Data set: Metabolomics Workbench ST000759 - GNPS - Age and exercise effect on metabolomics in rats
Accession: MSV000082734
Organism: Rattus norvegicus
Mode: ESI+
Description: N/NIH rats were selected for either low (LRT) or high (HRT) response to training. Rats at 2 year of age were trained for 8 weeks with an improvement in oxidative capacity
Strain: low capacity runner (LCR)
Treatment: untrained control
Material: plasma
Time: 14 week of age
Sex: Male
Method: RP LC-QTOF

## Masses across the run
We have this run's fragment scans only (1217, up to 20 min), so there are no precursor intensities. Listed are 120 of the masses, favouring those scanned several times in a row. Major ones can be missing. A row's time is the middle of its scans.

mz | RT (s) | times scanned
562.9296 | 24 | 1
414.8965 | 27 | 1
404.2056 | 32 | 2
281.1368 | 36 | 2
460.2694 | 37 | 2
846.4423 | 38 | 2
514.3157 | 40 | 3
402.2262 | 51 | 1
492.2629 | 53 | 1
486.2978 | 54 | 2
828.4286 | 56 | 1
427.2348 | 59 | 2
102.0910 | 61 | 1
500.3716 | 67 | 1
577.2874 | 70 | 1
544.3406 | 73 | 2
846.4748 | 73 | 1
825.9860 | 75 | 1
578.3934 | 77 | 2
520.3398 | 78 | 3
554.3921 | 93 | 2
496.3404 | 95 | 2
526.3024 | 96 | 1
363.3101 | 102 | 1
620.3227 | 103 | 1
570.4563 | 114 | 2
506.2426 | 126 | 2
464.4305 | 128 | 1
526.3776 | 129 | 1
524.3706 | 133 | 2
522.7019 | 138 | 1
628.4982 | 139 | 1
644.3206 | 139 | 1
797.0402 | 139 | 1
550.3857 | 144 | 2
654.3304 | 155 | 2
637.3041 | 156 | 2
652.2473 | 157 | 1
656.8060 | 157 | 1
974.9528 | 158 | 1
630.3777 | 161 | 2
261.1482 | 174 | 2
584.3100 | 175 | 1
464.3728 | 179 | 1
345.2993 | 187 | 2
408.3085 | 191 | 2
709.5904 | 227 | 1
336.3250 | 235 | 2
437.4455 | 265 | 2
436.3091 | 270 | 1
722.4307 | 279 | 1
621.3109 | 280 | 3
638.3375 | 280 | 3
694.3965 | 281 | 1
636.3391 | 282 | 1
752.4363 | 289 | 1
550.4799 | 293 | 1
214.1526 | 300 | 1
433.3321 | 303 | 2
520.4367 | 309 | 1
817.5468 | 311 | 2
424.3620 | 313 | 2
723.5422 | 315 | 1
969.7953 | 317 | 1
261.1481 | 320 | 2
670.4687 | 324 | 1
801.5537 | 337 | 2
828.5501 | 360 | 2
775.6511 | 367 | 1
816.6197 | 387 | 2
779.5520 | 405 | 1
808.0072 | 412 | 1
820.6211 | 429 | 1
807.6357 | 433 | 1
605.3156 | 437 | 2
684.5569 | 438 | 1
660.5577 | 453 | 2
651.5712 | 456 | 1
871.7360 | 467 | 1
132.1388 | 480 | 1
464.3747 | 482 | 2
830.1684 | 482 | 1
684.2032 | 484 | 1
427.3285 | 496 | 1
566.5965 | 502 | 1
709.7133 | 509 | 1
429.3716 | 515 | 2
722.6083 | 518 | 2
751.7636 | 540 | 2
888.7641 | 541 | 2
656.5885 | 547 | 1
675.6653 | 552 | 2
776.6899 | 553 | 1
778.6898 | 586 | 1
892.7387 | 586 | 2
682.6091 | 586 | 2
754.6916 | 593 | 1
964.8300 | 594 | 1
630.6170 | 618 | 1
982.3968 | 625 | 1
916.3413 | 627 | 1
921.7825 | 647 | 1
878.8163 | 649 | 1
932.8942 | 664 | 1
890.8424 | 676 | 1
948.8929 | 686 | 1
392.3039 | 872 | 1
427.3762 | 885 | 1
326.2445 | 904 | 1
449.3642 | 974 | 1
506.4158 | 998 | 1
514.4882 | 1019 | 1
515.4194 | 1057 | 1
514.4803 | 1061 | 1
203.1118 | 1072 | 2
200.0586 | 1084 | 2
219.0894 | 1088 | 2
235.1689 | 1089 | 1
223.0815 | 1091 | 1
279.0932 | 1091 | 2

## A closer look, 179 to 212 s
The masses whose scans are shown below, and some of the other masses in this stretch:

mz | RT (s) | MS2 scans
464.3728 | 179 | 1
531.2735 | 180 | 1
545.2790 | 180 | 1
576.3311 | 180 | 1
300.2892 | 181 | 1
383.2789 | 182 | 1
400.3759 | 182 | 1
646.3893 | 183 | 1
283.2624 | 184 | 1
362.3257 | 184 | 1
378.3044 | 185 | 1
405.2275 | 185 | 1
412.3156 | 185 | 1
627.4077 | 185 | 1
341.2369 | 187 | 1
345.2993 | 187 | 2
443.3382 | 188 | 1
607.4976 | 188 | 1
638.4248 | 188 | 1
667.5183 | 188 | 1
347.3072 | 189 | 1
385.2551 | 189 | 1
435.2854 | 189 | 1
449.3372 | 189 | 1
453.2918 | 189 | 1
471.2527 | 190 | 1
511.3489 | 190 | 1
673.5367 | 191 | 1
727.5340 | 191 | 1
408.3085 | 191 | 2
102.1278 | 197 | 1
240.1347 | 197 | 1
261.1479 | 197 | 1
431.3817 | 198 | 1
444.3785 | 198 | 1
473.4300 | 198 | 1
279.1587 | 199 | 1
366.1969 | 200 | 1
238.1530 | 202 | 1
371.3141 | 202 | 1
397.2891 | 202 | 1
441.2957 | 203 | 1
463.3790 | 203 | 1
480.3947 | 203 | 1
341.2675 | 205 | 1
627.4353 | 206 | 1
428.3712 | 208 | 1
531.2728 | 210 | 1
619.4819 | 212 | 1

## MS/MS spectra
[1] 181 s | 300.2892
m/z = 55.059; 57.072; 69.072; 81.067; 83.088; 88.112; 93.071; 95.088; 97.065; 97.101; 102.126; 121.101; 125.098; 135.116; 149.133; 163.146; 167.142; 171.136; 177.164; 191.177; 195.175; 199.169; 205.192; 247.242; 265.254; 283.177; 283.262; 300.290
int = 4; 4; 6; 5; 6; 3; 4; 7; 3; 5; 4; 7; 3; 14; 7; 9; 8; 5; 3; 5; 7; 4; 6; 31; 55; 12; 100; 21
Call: Ion formula probably C18H38NO2+. Another ion of the same compound would help confirm this. Estimated probability 0.81.
Peak formulas, by exact mass: 300.290 = C18H38NO2+ precursor; 283.262 = C18H35O2+; 265.254 = C18H33O+; 247.242 = C18H31+; 149.133 = C11H17+; 121.101 = C9H13+; 97.101 = C7H13+

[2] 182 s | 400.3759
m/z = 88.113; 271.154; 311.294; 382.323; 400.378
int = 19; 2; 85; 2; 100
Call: Ion formula probably C24H50NO3+. Estimated probability 0.72.
Candidates for C24H50NO3 [M]+, with the chance of each: 2-hydroxyethyl-dimethyl-(2-octadecanoyloxyethyl)azanium, CCCCCCCCCCCCCCCCCC(=O)OCC[N+](C)(C)CCO, p=0.14; none of these, p=0.86
Peak formulas, by exact mass: 400.378 = C24H50NO3+ precursor; 311.294 = C20H39O2+; 88.113 = C5H14N+

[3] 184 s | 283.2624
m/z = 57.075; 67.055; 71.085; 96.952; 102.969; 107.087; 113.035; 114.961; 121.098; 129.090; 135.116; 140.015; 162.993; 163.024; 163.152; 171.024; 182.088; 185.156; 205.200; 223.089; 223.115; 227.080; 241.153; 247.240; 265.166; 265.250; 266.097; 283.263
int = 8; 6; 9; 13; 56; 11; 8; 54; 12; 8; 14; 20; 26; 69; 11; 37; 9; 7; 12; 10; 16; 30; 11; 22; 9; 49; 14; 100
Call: Ion formula probably C18H35O2+.

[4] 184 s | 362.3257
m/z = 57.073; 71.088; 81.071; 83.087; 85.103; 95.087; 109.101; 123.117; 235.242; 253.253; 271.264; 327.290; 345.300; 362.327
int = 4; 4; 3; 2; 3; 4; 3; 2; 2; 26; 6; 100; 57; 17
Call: Likely the lipid MG 17:0 (C20H40O4, [M+NH4]+). Estimated probability 0.83.
Peak formulas, by exact mass: 362.327 = C20H44NO4+ precursor; 345.300 = C20H41O4+; 327.290 = C20H39O3+; 271.264 = C17H35O2+; 253.253 = C17H33O+; 95.087 = C7H11+

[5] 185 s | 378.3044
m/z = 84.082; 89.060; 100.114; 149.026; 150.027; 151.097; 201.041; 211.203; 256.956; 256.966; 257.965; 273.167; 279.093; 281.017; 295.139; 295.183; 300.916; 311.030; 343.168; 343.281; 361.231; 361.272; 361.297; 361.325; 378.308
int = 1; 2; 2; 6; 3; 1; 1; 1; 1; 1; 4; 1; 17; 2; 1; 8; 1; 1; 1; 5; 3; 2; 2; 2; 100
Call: Low-mass fragments fit 89.060 C4H9O2+, 84.082 C5H10N+. No formula scored well. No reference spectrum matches.

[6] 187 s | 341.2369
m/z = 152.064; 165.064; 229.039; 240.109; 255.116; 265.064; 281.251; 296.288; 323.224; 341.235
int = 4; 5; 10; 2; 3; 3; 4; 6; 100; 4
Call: Reads as calcium adduct ion (CaC18H37O3+). Estimated probability 0.53.

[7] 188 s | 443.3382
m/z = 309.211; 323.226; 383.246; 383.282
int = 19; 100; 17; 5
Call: Ranked ion formulas (unconfirmed): C26H43N4O2+ 0.15. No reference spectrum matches.

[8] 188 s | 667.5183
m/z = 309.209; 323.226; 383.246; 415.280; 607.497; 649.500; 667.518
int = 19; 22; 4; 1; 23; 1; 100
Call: Mass differences fit C2H4O2 to 607.497. Ranked ion formulas (unconfirmed): C38H72N2O5P+ 0.11; C36H75O8S+ 0.10. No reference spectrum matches.

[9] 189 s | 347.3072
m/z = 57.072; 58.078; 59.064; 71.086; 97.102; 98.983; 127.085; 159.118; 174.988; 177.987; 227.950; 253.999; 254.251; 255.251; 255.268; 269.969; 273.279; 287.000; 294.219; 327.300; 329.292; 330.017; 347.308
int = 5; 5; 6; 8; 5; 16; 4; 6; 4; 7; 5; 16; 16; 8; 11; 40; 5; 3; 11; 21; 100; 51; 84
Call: Ion formula probably C20H44O2P+.

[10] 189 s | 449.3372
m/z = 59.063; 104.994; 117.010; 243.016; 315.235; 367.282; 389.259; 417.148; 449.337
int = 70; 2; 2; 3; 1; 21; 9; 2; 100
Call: Ion formula C26H45N2O4+; adduct and structure open. Another ion of the same compound would help confirm this.

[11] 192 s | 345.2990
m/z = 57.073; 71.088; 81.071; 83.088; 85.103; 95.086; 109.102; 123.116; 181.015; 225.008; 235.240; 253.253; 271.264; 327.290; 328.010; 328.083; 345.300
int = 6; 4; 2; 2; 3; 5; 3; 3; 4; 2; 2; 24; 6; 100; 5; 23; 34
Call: Elutes with scan 4, and the two masses fit one molecule, C20H40O4, as [M+NH4]+ there and [M+H]+ here. A weak lead: MG 17:0, C20H40O4, [M+H]+. A better scan would help confirm this. Estimated probability 0.50.
Peak formulas, by exact mass: 345.300 = C20H41O4+ precursor; 327.290 = C20H39O3+; 271.264 = C17H35O2+; 253.253 = C17H33O+; 95.086 = C7H11+

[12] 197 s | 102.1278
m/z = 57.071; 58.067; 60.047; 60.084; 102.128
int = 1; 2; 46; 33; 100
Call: Ion formula probably C6H16N+.

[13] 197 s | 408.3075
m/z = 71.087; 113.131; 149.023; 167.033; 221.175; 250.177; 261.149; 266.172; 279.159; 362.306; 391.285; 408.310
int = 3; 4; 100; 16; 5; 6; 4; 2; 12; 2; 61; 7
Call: Ion C24H42NO4+, likely [M+NH4]+ of C24H38O4; structure open. Estimated probability 0.87. Class: Benzene and substituted derivatives.
Peak formulas, by exact mass: 408.310 = C24H42NO4+ precursor; 391.285 = C24H39O4+; 279.159 = C16H23O4+; 221.175 = C11H25O4+; 167.033 = C8H7O4+; 149.023 = C8H5O3+

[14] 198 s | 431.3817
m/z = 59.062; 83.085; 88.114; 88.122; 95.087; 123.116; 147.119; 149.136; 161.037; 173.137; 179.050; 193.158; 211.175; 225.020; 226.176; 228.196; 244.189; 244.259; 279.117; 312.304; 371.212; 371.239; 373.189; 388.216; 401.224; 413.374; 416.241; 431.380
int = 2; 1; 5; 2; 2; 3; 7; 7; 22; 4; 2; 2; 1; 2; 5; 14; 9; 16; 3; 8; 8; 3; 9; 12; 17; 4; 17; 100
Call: Mass differences fit H2O to 413.374. Low-mass fragments fit 95.087 C7H11+. No formula scored well. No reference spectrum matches.

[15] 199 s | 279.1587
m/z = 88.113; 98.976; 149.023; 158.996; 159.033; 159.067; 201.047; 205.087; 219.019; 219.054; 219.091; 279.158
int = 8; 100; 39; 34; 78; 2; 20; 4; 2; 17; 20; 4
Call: Ion formula probably C16H23O4+. May be an in-source fragment. Some main peaks are unassigned, so the spectrum may be mixed.

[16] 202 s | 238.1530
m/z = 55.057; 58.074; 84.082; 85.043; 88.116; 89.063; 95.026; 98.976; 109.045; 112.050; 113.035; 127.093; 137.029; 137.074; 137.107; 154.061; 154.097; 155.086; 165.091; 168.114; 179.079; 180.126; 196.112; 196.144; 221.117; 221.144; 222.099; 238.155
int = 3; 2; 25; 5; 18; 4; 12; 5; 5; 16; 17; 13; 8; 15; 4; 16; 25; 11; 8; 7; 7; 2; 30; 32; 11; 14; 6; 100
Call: Mass differences fit C2H2O to 196.144, C3H9N to 179.079. Low-mass fragments fit 154.097 C7H12N3O+, 154.061 C6H8N3O2+, 137.107 C8H13N2+, 112.050 C4H6N3O+, 84.082 C5H10N+. Often a marker: 84.082 (lysine or pipecolate immonium); isomers are possible. No formula scored well. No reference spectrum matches.

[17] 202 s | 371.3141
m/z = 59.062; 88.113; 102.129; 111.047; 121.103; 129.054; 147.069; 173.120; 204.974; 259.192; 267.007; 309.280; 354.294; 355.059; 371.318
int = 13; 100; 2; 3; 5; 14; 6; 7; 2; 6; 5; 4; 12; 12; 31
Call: Ion formula probably C22H43O4+. The call may need more than this one scan. Some main peaks are unassigned, so the spectrum may be mixed.

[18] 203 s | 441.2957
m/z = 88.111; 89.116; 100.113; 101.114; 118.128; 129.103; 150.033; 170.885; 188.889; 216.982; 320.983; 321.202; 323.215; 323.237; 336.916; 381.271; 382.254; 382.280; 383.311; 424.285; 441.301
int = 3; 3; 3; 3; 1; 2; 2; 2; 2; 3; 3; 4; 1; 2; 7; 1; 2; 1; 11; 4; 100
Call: Low-mass fragments fit 129.103 C6H13N2O+, 100.113 C6H14N+. No formula scored well. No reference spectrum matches.

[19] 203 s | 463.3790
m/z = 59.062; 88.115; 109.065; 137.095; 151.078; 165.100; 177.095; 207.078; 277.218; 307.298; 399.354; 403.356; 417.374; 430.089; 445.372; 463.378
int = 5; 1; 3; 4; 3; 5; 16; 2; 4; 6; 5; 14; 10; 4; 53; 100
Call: Ion formula C29H51O4+; adduct and structure open. A better scan would help confirm this.

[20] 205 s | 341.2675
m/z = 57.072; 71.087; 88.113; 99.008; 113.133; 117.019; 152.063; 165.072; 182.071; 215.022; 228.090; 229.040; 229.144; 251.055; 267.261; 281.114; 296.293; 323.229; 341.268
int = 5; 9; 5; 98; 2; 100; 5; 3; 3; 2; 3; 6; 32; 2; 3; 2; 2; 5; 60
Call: [M+H]+ of C20H36O4, probably Bis(2-ethylhexyl), CCCCC(CC)COC(=O)C=CC(=O)OCC(CC)CCCC. Estimated probability 0.79. Class: Fatty Acyls.
Candidates for C20H36O4 [M+H]+, with the chance of each: Bis(2-ethylhexyl), CCCCC(CC)COC(=O)C=CC(=O)OCC(CC)CCCC, p=0.79; none of these, p=0.21
Peak formulas, by exact mass: 341.268 = C20H37O4+ precursor; 229.144 = C12H21O4+ from *OC(=O)C=CC(=O)OCC(CC)CCCC; 117.019 = C4H5O4+; 99.008 = C4H3O3+

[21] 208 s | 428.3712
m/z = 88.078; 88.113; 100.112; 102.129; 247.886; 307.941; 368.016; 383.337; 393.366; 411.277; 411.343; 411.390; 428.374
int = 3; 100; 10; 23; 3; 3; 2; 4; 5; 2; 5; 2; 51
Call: Ranked ion formulas (unconfirmed): C25H50NO4+ 0.60. Under C25H50NO4+: fragment formulas: 102.129 C6H16N+, 100.112 C6H14N+, 88.113 C5H14N+. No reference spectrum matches.

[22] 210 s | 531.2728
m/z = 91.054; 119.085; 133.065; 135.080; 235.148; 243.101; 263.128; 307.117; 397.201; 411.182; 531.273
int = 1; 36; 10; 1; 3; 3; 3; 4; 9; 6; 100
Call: Ion formula probably C33H39O6+. Another ion of the same compound would help confirm this. Estimated probability 0.83.
Peak formulas, by exact mass: 531.273 = C33H39O6+ precursor; 411.182 = C24H27O6+; 397.201 = C24H29O5+; 307.117 = C16H19O6+; 263.128 = C15H19O4+; 243.101 = C15H15O3+; 235.148 = C18H19+; 133.065 = C9H9O+; 119.085 = C9H11+

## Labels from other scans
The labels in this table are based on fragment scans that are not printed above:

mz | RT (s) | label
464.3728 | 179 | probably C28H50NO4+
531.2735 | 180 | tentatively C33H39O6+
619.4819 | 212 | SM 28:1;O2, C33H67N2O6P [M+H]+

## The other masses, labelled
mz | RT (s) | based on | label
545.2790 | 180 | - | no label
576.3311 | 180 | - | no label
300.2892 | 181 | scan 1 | tentatively C18H38NO2+
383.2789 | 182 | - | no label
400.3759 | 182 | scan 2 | tentatively C24H50NO3+
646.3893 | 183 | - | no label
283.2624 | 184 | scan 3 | tentatively C18H35O2+
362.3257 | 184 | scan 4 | likely MG 17:0, C20H40O4 [M+NH4]+
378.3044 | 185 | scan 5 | no label
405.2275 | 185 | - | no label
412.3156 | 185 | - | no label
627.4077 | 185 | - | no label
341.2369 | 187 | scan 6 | probably a calcium adduct ion
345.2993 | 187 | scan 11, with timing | probably [M+H]+ of the molecule that gives 362.3257 (likely MG 17:0)
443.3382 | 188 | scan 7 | no label
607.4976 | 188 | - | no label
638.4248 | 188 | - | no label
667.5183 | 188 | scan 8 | no label
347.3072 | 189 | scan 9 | tentatively C20H44O2P+
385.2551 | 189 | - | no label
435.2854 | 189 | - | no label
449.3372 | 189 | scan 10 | probably C26H45N2O4+
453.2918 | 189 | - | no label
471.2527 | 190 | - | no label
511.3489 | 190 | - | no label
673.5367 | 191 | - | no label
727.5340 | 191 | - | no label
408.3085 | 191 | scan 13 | probably C24H38O4 [M+NH4]+
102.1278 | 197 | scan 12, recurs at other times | tentatively C6H16N+ (perhaps background, or a peak's tail)
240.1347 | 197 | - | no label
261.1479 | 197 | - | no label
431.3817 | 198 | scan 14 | no label
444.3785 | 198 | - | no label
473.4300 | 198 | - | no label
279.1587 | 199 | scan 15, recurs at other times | tentatively C16H23O4+ (the spectrum may be mixed) (perhaps background, or a peak's tail)
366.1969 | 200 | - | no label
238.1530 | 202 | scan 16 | no label
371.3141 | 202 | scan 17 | tentatively C22H43O4+ (the spectrum may be mixed)
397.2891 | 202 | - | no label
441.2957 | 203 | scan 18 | no label
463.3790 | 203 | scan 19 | probably C29H51O4+
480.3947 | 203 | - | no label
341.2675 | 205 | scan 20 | likely Bis(2-ethylhexyl), C20H36O4 [M+H]+, usually a lab contaminant
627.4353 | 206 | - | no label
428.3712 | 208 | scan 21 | no label
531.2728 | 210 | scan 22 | tentatively C33H39O6+

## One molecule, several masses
- At 184 s, 2 masses probably come from one molecule, likely MG 17:0 (C20H40O4): 362.3257 [M+NH4]+ and 345.2993 [M+H]+.